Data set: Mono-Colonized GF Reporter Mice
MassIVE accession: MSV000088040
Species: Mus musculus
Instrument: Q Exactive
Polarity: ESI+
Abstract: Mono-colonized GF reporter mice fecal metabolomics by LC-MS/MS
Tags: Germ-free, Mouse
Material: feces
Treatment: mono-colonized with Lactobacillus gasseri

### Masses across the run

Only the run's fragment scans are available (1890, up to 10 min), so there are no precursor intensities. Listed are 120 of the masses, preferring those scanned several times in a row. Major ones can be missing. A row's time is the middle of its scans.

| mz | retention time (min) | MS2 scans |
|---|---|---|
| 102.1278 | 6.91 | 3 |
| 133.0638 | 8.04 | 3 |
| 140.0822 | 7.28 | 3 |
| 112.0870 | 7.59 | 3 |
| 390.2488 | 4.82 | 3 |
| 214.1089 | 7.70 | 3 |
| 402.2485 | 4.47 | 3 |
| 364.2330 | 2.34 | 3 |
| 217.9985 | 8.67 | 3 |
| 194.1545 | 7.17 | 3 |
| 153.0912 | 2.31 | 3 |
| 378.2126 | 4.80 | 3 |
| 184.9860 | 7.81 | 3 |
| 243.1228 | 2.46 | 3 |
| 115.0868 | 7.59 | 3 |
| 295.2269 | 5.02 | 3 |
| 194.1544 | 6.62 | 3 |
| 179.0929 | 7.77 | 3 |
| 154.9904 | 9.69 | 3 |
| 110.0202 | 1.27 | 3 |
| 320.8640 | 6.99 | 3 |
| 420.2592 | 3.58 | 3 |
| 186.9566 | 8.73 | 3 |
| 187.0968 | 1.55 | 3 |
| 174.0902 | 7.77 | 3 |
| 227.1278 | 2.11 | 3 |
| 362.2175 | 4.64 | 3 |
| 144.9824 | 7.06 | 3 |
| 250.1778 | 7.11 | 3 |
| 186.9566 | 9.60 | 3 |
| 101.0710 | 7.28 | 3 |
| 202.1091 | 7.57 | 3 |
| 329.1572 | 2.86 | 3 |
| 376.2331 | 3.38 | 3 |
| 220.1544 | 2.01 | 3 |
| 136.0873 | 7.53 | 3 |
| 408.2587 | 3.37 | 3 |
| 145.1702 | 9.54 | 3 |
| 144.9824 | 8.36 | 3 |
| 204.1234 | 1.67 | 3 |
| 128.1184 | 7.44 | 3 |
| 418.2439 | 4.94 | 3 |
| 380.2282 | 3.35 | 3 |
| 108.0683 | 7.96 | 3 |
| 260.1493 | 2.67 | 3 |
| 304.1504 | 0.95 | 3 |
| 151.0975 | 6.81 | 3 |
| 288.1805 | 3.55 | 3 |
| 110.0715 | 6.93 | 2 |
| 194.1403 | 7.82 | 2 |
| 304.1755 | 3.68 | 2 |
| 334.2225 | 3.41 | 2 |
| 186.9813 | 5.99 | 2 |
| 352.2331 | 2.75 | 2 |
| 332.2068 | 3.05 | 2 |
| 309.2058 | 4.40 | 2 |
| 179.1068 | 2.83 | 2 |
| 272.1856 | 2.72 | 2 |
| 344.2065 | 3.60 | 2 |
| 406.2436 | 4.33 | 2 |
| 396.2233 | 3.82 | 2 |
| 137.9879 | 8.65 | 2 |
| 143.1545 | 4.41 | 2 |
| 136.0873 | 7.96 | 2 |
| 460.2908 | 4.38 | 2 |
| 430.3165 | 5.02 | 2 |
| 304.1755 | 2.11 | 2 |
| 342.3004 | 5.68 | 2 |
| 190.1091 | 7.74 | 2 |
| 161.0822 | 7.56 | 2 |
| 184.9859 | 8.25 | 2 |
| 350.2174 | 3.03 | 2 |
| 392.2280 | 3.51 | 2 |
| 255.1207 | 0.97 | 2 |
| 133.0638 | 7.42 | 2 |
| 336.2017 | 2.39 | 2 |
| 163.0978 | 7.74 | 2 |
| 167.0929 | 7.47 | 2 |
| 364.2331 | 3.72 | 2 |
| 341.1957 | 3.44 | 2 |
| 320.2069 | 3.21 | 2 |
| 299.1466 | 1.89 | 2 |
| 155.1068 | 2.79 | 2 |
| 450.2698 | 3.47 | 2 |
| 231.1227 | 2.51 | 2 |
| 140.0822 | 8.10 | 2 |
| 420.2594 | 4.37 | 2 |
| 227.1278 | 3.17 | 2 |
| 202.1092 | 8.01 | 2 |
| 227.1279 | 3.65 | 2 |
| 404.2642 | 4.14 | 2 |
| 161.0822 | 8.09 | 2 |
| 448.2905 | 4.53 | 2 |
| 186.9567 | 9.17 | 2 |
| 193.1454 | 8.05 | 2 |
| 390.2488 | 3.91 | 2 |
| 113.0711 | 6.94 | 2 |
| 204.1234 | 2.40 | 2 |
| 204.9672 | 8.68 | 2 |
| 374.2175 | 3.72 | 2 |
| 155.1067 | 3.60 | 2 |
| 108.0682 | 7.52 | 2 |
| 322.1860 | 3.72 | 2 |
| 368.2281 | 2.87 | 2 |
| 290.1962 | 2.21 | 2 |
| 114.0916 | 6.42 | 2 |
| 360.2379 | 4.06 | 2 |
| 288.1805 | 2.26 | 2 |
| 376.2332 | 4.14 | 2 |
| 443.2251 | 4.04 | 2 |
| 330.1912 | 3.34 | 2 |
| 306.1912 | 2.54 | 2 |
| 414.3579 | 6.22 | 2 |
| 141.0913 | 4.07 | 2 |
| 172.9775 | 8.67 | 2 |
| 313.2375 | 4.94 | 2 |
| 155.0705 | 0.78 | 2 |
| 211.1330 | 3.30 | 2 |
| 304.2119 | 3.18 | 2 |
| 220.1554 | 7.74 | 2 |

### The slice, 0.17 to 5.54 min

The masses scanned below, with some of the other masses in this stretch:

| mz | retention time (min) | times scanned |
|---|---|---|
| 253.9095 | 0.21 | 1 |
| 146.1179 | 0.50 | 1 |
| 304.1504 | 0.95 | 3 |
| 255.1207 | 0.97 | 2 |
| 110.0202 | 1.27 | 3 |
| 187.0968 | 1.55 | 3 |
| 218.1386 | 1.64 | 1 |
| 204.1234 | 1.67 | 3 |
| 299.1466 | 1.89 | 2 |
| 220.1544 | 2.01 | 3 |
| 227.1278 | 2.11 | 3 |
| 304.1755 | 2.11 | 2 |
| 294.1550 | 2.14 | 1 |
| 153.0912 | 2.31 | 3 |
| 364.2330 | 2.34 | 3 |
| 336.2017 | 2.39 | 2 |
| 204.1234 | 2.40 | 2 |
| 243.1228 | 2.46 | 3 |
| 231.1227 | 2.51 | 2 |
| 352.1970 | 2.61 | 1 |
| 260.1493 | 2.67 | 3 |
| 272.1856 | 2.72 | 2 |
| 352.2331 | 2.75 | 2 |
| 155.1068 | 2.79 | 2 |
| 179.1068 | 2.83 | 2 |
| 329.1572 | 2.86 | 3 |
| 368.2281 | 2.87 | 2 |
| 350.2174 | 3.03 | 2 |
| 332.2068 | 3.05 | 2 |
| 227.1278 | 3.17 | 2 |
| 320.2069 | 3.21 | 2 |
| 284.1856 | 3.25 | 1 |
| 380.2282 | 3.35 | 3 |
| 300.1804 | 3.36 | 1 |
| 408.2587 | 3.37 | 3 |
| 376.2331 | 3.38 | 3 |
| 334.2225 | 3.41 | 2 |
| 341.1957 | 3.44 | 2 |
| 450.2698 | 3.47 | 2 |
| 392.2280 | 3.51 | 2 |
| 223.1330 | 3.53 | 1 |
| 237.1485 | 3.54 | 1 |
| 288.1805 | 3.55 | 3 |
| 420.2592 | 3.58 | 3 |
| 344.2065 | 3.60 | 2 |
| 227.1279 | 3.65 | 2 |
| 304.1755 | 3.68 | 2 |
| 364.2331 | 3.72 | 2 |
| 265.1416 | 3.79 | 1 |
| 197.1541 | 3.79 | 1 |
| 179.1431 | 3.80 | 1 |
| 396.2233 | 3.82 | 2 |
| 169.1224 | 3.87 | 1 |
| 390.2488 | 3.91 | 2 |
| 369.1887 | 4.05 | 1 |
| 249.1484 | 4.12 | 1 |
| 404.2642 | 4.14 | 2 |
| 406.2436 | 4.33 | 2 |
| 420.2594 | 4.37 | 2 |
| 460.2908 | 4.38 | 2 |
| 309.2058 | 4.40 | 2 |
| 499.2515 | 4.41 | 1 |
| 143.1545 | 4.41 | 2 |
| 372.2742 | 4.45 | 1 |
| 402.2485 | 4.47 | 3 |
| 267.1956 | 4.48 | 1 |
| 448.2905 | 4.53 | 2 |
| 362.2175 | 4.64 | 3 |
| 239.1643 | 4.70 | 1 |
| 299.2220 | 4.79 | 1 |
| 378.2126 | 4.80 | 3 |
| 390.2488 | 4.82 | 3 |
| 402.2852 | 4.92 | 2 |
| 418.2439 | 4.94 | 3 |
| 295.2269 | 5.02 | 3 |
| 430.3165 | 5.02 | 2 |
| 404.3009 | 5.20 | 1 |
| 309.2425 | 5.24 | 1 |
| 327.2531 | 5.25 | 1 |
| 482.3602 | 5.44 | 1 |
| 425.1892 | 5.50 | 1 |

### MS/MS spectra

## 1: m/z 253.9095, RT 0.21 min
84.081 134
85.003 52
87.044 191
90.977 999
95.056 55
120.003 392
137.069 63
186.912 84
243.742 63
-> No confident formula. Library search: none.

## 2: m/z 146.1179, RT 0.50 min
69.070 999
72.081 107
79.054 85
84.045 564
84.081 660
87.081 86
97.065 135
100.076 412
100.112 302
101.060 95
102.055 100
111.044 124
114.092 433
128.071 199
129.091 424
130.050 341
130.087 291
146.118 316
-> The ion is C7H16NO2+. Estimated probability 1.00.
Peaks:
  69.070: C5H9+
  72.081: C4H10N+
  79.054: C6H7+
  84.045: C4H6NO+
  84.081: C5H10N+
  87.081: C5H11O+
  97.065: C6H9O+
  100.076: C5H10NO+
  100.112: C6H14N+
  101.060: C5H9O2+
  102.055: C4H8NO2+
  114.092: C6H12NO+
  129.091: C7H13O2+
  130.087: C6H12NO2+
  146.118: C7H16NO2+ (precursor)

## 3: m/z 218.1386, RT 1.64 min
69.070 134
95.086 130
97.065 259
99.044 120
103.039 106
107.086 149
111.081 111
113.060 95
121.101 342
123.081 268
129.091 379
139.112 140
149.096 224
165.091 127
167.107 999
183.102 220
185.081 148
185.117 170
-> Ion C10H20NO4+, likely [M+NH4]+ of C10H16O4; structure open. Estimated probability 0.94.
Peaks:
  69.070: C5H9+
  95.086: C7H11+
  97.065: C6H9O+
  99.044: C5H7O2+
  103.039: C4H7O3+
  107.086: C8H11+
  111.081: C7H11O+
  113.060: C6H9O2+
  129.091: C7H13O2+
  139.112: C9H15O+
  165.091: C10H13O2+
  183.102: C10H15O3+

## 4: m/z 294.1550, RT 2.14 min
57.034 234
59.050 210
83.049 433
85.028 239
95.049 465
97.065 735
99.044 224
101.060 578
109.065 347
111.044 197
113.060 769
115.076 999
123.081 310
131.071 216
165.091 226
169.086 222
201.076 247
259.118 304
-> Ion C12H24NO7+, likely [M+NH4]+ of C12H20O7; structure open. Estimated probability 0.98.
Peaks:
  57.034: C3H5O+
  59.050: C3H7O+
  83.049: C5H7O+
  85.028: C4H5O2+
  95.049: C6H7O+
  97.065: C6H9O+
  99.044: C5H7O2+
  101.060: C5H9O2+
  109.065: C7H9O+
  111.044: C6H7O2+
  113.060: C6H9O2+
  115.076: C6H11O2+
  131.071: C6H11O3+
  165.091: C10H13O2+
  169.086: C9H13O3+
  201.076: C9H13O5+
  259.118: C12H19O6+

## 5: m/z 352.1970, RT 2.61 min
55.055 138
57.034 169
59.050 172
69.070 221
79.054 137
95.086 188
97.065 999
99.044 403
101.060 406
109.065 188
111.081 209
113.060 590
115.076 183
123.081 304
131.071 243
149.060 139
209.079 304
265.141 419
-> Ion C15H30NO8+, likely [M+NH4]+ of C15H26O8; structure open. Estimated probability 0.90.
Peaks:
  55.055: C4H7+
  57.034: C3H5O+
  59.050: C3H7O+
  69.070: C5H9+
  79.054: C6H7+
  95.086: C7H11+
  97.065: C6H9O+
  99.044: C5H7O2+
  101.060: C5H9O2+
  109.065: C7H9O+
  111.081: C7H11O+
  113.060: C6H9O2+
  115.076: C6H11O2+
  131.071: C6H11O3+
  149.060: C9H9O2+

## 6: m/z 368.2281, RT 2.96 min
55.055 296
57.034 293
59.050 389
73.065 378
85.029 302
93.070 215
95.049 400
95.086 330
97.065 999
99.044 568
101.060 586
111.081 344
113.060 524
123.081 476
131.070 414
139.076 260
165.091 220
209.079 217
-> Ion C16H34NO8+, likely [M+NH4]+ of C16H30O8; structure open. Estimated probability 0.98.
Peaks:
  55.055: C4H7+
  57.034: C3H5O+
  59.050: C3H7O+
  73.065: C4H9O+
  85.029: C4H5O2+
  93.070: C7H9+
  95.049: C6H7O+
  95.086: C7H11+
  97.065: C6H9O+
  99.044: C5H7O2+
  101.060: C5H9O2+
  111.081: C7H11O+
  113.060: C6H9O2+
  131.070: C6H11O3+
  139.076: C8H11O2+
  165.091: C10H13O2+

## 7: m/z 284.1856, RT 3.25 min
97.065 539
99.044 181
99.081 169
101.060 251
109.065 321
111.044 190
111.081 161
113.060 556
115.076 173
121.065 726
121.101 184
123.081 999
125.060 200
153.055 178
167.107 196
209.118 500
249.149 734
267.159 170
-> The ion is C15H26NO4+. Estimated probability 1.00.
Peaks:
  97.065: C6H9O+
  99.044: C5H7O2+
  99.081: C6H11O+
  101.060: C5H9O2+
  109.065: C7H9O+
  111.044: C6H7O2+
  111.081: C7H11O+
  113.060: C6H9O2+
  115.076: C6H11O2+
  121.065: C8H9O+
  125.060: C7H9O2+
  153.055: C8H9O3+
  167.107: C10H15O2+
  209.118: C12H17O3+
  249.149: C15H21O3+
  267.159: C15H23O4+

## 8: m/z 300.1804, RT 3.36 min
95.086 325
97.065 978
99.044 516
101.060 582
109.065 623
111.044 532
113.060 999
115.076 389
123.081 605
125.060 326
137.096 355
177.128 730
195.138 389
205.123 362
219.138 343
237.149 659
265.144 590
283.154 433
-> The ion is C15H26NO5+. Estimated probability 0.99.
Peaks:
  95.086: C7H11+
  97.065: C6H9O+
  99.044: C5H7O2+
  101.060: C5H9O2+
  109.065: C7H9O+
  111.044: C6H7O2+
  113.060: C6H9O2+
  115.076: C6H11O2+
  125.060: C7H9O2+
  137.096: C9H13O+
  177.128: C12H17O+
  195.138: C12H19O2+
  205.123: C13H17O2+
  219.138: C14H19O2+
  237.149: C14H21O3+
  265.144: C15H21O4+
  283.154: C15H23O5+

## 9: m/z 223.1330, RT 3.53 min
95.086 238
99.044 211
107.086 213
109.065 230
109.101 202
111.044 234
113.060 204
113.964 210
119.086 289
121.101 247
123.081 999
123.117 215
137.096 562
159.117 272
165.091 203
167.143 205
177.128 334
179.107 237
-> The ion is C13H19O3+. Estimated probability 0.99.
Peaks:
  95.086: C7H11+
  99.044: C5H7O2+
  107.086: C8H11+
  109.065: C7H9O+
  109.101: C8H13+
  111.044: C6H7O2+
  113.060: C6H9O2+
  119.086: C9H11+
  123.117: C9H15+
  137.096: C9H13O+
  159.117: C12H15+
  165.091: C10H13O2+
  167.143: C11H19O+
  177.128: C12H17O+
  179.107: C11H15O2+

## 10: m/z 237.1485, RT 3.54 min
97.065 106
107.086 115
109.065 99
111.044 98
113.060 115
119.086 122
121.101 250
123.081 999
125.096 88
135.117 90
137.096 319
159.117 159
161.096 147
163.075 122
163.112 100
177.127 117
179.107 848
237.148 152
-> The ion is C14H21O3+. Estimated probability 1.00.
Chance of each structure for C14H20O3 [M+H]+:
  CC(=O)C=C(C)C12OOC(C=C1C)CC2(C)C: 0.19
  CC(=O)C=C(C)C12OC1(C)C1OC1CC2(C)C: 0.05
  something else: 0.76
Peaks:
  97.065: C6H9O+
  107.086: C8H11+
  109.065: C7H9O+
  111.044: C6H7O2+
  113.060: C6H9O2+
  119.086: C9H11+
  125.096: C8H13O+
  135.117: C10H15+
  137.096: C9H13O+
  159.117: C12H15+
  161.096: C11H13O+
  163.075: C10H11O2+
  163.112: C11H15O+
  177.127: C12H17O+
  179.107: C11H15O2+
  237.148: C14H21O3+ (precursor)

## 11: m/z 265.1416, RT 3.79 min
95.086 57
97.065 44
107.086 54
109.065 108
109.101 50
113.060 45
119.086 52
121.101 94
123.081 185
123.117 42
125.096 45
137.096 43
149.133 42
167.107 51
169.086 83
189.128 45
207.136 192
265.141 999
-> The ion is C13H22NaO4+. Another ion of the same compound would help confirm this. Estimated probability 0.98.
Peaks:
  95.086: C7H11+
  97.065: C6H9O+
  107.086: C8H11+
  109.065: C7H9O+
  109.101: C8H13+
  113.060: C6H9O2+
  119.086: C9H11+
  123.117: C9H15+
  125.096: C8H13O+
  137.096: C9H13O+
  149.133: C11H17+
  167.107: C10H15O2+
  169.086: C9H13O3+
  189.128: C13H17O+
  207.136: C11H20NaO2+
  265.141: C13H22NaO4+ (precursor)

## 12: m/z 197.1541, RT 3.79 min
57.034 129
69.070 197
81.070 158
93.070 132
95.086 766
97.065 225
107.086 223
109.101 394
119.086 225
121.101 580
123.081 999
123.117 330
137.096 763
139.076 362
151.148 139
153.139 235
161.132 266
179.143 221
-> The ion is C12H21O2+. Estimated probability 1.00.
Peaks:
  57.034: C3H5O+
  69.070: C5H9+
  81.070: C6H9+
  93.070: C7H9+
  95.086: C7H11+
  97.065: C6H9O+
  107.086: C8H11+
  109.101: C8H13+
  119.086: C9H11+
  123.117: C9H15+
  137.096: C9H13O+
  139.076: C8H11O2+
  151.148: C11H19+
  161.132: C12H17+
  179.143: C12H19O+

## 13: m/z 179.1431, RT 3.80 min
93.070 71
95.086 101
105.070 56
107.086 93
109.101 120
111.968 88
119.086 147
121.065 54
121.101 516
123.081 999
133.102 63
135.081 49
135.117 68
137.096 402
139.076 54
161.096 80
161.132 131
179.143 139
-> The ion is C12H19O+. Estimated probability 1.00.
Peaks:
  93.070: C7H9+
  95.086: C7H11+
  105.070: C8H9+
  107.086: C8H11+
  109.101: C8H13+
  119.086: C9H11+
  121.065: C8H9O+
  133.102: C10H13+
  135.081: C9H11O+
  135.117: C10H15+
  137.096: C9H13O+
  161.132: C12H17+
  179.143: C12H19O+ (precursor)

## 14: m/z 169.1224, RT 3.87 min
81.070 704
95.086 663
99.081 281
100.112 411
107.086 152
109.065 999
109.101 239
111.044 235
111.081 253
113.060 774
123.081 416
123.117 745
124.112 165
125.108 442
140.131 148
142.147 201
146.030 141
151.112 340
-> Ion C10H17O2+, likely [M+H]+ of C10H16O2; structure open. Estimated probability 0.97.
Peaks:
  81.070: C6H9+
  95.086: C7H11+
  99.081: C6H11O+
  107.086: C8H11+
  109.065: C7H9O+
  109.101: C8H13+
  111.044: C6H7O2+
  111.081: C7H11O+
  113.060: C6H9O2+
  123.117: C9H15+
  151.112: C10H15O+

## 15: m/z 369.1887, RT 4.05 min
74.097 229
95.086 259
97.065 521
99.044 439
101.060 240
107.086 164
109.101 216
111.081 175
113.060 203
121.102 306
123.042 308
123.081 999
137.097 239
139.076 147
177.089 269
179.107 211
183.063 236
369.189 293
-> The ion is C17H30NaO7+. Another ion of the same compound would help confirm this. Estimated probability 0.91.
Peaks:
  95.086: C7H11+
  97.065: C6H9O+
  99.044: C5H7O2+
  101.060: C5H9O2+
  107.086: C8H11+
  109.101: C8H13+
  111.081: C7H11O+
  113.060: C6H9O2+
  123.042: C5H8NaO2+
  137.097: C9H13O+
  139.076: C8H11O2+
  177.089: C9H14NaO2+
  179.107: C11H15O2+
  183.063: C7H12NaO4+
  369.189: C17H30NaO7+ (precursor)

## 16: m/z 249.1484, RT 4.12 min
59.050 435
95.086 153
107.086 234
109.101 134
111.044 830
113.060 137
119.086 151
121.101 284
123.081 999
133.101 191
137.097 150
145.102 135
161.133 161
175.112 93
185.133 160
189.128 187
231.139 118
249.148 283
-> The ion is C15H21O3+. Estimated probability 1.00.
Peaks:
  59.050: C3H7O+
  95.086: C7H11+
  107.086: C8H11+
  109.101: C8H13+
  111.044: C6H7O2+
  113.060: C6H9O2+
  119.086: C9H11+
  133.101: C10H13+
  137.097: C9H13O+
  145.102: C11H13+
  161.133: C12H17+
  175.112: C12H15O+
  185.133: C14H17+
  189.128: C13H17O+
  231.139: C15H19O2+
  249.148: C15H21O3+ (precursor)

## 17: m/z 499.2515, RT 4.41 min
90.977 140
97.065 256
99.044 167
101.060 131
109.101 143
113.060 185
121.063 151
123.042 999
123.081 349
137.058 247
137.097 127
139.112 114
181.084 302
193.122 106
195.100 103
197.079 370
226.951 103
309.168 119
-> Fragments with one fitting formula: 139.112 C9H15O+, 137.097 C9H13O+, 109.101 C8H13+. Tentative formulas, best first: C23H40NaO10+ 0.32. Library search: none.

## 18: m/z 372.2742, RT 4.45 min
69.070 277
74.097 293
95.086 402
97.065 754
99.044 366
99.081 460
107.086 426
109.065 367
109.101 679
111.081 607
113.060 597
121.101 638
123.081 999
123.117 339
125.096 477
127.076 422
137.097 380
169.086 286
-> The ion is C20H38NO5+. Estimated probability 1.00.
Peaks:
  69.070: C5H9+
  95.086: C7H11+
  97.065: C6H9O+
  99.044: C5H7O2+
  99.081: C6H11O+
  107.086: C8H11+
  109.065: C7H9O+
  109.101: C8H13+
  111.081: C7H11O+
  113.060: C6H9O2+
  123.117: C9H15+
  125.096: C8H13O+
  127.076: C7H11O2+
  137.097: C9H13O+
  169.086: C9H13O3+

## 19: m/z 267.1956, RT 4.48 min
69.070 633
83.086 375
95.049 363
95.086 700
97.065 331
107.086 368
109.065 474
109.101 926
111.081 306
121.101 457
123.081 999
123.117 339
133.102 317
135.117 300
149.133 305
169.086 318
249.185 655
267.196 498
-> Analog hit: FA 18:1;O2 | [M+H-H2O]+ | delta -30.0470 | -C2H6. Ion formula C16H27O3+. Treat the relationship as a lead only.
Peaks:
  69.070: C5H9+
  83.086: C6H11+
  95.049: C6H7O+
  95.086: C7H11+
  97.065: C6H9O+
  107.086: C8H11+
  109.065: C7H9O+
  109.101: C8H13+
  111.081: C7H11O+
  123.117: C9H15+
  133.102: C10H13+
  135.117: C10H15+
  149.133: C11H17+
  249.185: C16H25O2+
  267.196: C16H27O3+ (precursor)

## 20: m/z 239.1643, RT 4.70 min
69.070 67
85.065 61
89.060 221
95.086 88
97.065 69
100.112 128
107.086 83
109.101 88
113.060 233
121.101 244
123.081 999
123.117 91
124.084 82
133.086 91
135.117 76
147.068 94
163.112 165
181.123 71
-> Ion C14H23O3+, likely [M+H]+ of C14H22O3; structure open. Estimated probability 0.82.
Peaks:
  69.070: C5H9+
  85.065: C5H9O+
  95.086: C7H11+
  97.065: C6H9O+
  107.086: C8H11+
  109.101: C8H13+
  113.060: C6H9O2+
  123.117: C9H15+
  135.117: C10H15+
  163.112: C11H15O+
  181.123: C11H17O2+

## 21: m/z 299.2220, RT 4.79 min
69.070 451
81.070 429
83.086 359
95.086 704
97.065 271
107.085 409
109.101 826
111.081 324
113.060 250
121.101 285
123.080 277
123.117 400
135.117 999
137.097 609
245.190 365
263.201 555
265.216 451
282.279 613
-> Ion C17H31O4+, likely [M+H]+ of C17H30O4; structure open. Estimated probability 0.81.
Peaks:
  69.070: C5H9+
  81.070: C6H9+
  83.086: C6H11+
  95.086: C7H11+
  97.065: C6H9O+
  107.085: C8H11+
  109.101: C8H13+
  111.081: C7H11O+
  113.060: C6H9O2+
  123.117: C9H15+
  135.117: C10H15+
  137.097: C9H13O+
  245.190: C17H25O+
  263.201: C17H27O2+

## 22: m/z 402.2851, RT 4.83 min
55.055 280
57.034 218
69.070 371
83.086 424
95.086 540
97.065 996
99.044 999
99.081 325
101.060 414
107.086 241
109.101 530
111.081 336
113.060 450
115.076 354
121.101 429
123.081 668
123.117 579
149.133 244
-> Ion C21H40NO6+, likely [M+NH4]+ of C21H36O6; structure open. Estimated probability 0.90.
Peaks:
  55.055: C4H7+
  57.034: C3H5O+
  69.070: C5H9+
  83.086: C6H11+
  95.086: C7H11+
  97.065: C6H9O+
  99.044: C5H7O2+
  99.081: C6H11O+
  101.060: C5H9O2+
  107.086: C8H11+
  109.101: C8H13+
  111.081: C7H11O+
  113.060: C6H9O2+
  115.076: C6H11O2+
  123.117: C9H15+
  149.133: C11H17+

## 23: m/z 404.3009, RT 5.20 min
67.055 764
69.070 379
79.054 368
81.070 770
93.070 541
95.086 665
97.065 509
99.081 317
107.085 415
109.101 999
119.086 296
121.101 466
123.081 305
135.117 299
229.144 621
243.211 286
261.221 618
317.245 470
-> Ion C21H42NO6+, likely [M+NH4]+ of C21H38O6; structure open. Estimated probability 0.96.
Peaks:
  67.055: C5H7+
  69.070: C5H9+
  79.054: C6H7+
  81.070: C6H9+
  93.070: C7H9+
  95.086: C7H11+
  97.065: C6H9O+
  99.081: C6H11O+
  107.085: C8H11+
  109.101: C8H13+
  119.086: C9H11+
  135.117: C10H15+
  229.144: C12H21O4+
  243.211: C18H27+
  261.221: C18H29O+

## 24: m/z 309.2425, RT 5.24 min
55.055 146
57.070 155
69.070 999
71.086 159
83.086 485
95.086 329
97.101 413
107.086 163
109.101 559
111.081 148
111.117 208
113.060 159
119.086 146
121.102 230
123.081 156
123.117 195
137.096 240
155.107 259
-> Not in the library, but it fragments like FA 18:2 offset by +27.9949 = +CO. Formula C19H32O3, [M+H]+. The formula is firmer than the structure.
Peaks:
  57.070: C4H9+
  69.070: C5H9+
  71.086: C5H11+
  83.086: C6H11+
  95.086: C7H11+
  97.101: C7H13+
  107.086: C8H11+
  109.101: C8H13+
  111.081: C7H11O+
  111.117: C8H15+
  119.086: C9H11+
  123.117: C9H15+
  137.096: C9H13O+

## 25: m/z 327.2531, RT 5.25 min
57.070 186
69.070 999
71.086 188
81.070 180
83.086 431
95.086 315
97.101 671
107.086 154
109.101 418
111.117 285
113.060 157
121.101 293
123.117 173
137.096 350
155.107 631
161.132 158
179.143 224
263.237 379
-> The ion is C19H35O4+. Estimated probability 1.00.
Peaks:
  57.070: C4H9+
  69.070: C5H9+
  71.086: C5H11+
  81.070: C6H9+
  83.086: C6H11+
  95.086: C7H11+
  97.101: C7H13+
  107.086: C8H11+
  109.101: C8H13+
  111.117: C8H15+
  113.060: C6H9O2+
  123.117: C9H15+
  137.096: C9H13O+
  155.107: C9H15O2+
  161.132: C12H17+
  179.143: C12H19O+
  263.237: C18H31O+

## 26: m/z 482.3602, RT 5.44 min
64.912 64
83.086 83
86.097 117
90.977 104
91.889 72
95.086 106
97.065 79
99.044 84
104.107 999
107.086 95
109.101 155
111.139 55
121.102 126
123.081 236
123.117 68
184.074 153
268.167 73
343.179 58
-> Tentatively the lipid LPC O-16:0 (C24H52NO6P, [M+H]+). A better scan would help confirm this. Estimated probability 0.63.
Peaks:
  83.086: C6H11+
  86.097: C5H12N+
  95.086: C7H11+
  97.065: C6H9O+
  99.044: C5H7O2+
  104.107: C5H14NO+
  107.086: C8H11+
  109.101: C8H13+
  123.117: C9H15+
  184.074: C5H15NO4P+
  268.167: C11H27NO4P+

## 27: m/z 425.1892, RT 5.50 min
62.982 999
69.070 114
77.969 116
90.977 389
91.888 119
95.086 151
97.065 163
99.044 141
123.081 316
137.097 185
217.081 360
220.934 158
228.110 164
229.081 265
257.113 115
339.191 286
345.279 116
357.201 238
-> Fragments with one fitting formula: 137.097 C9H13O+, 95.086 C7H11+, 69.070 C5H9+. No confident formula. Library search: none.

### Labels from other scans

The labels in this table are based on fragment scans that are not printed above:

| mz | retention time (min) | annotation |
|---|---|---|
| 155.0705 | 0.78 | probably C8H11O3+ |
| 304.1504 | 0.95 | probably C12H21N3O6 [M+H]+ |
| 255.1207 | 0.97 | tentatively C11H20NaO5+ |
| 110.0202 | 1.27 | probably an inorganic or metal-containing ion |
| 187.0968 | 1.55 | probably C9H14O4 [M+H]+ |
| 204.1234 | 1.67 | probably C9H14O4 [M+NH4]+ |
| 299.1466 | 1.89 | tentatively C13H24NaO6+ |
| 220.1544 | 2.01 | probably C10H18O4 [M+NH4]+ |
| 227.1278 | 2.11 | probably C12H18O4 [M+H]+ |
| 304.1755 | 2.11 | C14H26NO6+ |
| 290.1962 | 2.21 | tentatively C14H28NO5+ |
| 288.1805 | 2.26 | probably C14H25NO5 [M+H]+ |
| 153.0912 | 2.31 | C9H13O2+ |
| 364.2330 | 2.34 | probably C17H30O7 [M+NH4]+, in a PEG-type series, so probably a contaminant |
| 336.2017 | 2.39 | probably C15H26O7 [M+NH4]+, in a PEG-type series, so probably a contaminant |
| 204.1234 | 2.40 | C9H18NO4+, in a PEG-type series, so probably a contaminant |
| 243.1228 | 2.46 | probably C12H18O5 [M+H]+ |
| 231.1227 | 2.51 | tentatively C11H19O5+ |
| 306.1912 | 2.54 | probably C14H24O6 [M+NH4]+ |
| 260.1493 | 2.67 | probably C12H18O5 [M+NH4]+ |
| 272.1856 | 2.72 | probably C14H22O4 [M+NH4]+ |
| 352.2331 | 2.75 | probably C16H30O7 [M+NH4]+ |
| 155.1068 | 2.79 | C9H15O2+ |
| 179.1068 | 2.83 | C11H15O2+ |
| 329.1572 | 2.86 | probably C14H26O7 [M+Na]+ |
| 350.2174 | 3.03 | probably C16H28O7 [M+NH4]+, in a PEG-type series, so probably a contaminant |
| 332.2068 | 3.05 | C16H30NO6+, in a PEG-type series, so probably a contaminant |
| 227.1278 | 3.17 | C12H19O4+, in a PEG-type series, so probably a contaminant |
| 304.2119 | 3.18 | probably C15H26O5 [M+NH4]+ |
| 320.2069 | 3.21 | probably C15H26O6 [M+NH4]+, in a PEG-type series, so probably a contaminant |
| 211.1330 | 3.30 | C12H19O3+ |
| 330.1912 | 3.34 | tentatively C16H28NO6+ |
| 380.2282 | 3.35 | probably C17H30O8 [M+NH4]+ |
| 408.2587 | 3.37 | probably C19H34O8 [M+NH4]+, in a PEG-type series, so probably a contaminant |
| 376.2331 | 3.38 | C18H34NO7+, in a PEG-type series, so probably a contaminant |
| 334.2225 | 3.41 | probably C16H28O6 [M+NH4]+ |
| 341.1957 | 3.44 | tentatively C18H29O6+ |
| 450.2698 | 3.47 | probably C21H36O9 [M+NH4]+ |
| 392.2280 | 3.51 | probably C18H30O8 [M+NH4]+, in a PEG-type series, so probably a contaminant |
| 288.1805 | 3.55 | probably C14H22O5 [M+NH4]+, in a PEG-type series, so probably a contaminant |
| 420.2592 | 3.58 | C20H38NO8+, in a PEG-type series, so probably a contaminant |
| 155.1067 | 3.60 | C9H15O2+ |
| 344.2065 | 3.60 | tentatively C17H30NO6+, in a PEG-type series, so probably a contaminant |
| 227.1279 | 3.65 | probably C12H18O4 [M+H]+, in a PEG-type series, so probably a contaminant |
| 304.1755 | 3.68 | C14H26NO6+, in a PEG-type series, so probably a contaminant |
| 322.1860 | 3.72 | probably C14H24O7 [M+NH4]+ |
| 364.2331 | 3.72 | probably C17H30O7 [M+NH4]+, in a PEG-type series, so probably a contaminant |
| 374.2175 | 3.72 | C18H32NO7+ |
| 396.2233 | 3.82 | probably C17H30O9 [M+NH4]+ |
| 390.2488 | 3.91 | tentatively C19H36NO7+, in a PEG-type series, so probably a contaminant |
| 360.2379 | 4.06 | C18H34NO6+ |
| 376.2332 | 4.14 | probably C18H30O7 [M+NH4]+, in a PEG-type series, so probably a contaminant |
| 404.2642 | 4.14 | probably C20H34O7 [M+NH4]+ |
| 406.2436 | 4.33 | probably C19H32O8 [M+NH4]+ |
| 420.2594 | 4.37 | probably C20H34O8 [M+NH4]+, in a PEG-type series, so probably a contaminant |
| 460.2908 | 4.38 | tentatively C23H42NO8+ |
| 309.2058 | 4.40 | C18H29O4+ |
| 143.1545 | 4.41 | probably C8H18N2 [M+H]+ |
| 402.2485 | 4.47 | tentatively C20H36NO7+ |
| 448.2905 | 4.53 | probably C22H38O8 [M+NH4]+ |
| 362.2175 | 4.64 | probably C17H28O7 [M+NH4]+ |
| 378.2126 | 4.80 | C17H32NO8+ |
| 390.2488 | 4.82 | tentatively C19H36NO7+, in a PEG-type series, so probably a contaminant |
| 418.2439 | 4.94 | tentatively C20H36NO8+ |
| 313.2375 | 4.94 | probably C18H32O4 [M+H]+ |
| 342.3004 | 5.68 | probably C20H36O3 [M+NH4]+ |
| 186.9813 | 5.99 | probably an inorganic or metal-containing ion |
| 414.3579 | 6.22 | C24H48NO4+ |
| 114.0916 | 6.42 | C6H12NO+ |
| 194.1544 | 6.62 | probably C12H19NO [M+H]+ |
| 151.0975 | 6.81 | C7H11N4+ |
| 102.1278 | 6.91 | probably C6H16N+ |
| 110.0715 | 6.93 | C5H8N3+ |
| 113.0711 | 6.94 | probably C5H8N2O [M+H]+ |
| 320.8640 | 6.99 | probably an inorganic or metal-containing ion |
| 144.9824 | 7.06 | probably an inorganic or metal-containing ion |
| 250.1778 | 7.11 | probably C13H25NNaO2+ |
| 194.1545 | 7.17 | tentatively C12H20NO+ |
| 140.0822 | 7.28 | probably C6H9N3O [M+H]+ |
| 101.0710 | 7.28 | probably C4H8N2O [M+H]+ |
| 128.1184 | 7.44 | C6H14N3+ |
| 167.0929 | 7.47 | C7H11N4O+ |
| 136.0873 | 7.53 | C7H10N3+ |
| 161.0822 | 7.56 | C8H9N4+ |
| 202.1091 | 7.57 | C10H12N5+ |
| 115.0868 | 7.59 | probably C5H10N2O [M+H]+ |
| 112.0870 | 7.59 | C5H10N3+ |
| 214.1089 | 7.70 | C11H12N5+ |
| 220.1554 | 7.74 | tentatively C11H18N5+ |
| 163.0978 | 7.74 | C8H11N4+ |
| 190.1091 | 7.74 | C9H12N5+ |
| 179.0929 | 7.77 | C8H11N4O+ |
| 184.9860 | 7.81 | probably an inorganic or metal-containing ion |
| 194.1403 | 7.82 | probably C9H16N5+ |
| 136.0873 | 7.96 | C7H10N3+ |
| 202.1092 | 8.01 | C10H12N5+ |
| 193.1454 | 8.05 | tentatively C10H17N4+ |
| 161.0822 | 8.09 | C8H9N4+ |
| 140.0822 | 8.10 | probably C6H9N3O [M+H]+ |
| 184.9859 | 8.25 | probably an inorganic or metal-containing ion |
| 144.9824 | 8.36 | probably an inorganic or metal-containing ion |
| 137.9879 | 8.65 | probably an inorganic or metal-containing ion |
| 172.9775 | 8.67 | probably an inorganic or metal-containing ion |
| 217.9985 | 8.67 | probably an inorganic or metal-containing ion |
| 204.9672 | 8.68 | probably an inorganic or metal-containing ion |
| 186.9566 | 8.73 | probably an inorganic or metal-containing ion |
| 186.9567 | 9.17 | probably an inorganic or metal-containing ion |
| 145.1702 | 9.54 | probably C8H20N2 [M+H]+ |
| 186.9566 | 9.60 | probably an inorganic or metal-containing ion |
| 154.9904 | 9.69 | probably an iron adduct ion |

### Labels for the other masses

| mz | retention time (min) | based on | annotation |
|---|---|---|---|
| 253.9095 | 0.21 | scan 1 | unlabelled |
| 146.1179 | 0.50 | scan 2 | C7H16NO2+ |
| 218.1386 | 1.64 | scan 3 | probably C10H16O4 [M+NH4]+ |
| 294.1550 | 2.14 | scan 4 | probably C12H20O7 [M+NH4]+ |
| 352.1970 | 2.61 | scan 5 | probably C15H26O8 [M+NH4]+ |
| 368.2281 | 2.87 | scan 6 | probably C16H30O8 [M+NH4]+ |
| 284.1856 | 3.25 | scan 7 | C15H26NO4+ |
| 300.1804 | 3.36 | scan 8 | C15H26NO5+, in a PEG-type series, so probably a contaminant |
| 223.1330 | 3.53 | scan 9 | C13H19O3+ |
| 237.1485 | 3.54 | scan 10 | C14H21O3+ |
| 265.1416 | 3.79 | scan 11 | probably C13H22NaO4+ |
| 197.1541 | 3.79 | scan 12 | C12H21O2+ |
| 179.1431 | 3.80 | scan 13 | C12H19O+ |
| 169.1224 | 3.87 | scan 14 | probably C10H16O2 [M+H]+ |
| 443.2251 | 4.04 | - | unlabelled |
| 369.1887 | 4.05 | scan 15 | probably C17H30NaO7+ |
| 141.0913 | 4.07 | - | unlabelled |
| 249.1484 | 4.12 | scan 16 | C15H21O3+ |
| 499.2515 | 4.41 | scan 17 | unlabelled |
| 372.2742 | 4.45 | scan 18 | C20H38NO5+ |
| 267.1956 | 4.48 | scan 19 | C16H27O3+ |
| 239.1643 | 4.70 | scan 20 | probably C14H22O3 [M+H]+ |
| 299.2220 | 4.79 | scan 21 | probably C17H30O4 [M+H]+ |
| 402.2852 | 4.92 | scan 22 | probably C21H36O6 [M+NH4]+ |
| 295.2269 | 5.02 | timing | probably [M+H-H2O]+ of the molecule that gives 313.2375 (C18H32O4) |
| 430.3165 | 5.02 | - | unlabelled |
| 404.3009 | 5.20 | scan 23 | probably C21H38O6 [M+NH4]+ |
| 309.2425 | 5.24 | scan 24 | probably C19H32O3 [M+H]+ |
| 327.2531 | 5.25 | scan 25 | C19H35O4+ |
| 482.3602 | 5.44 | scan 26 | tentatively LPC O-16:0, C24H52NO6P [M+H]+ |
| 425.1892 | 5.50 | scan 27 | unlabelled |
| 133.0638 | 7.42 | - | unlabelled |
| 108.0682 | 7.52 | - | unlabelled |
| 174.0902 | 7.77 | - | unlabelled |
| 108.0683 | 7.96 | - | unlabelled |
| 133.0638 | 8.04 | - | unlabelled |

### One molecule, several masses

- At 4.94 min, 2 masses probably come from one molecule, C18H32O4: 313.2375 [M+H]+ and 295.2269 [M+H-H2O]+.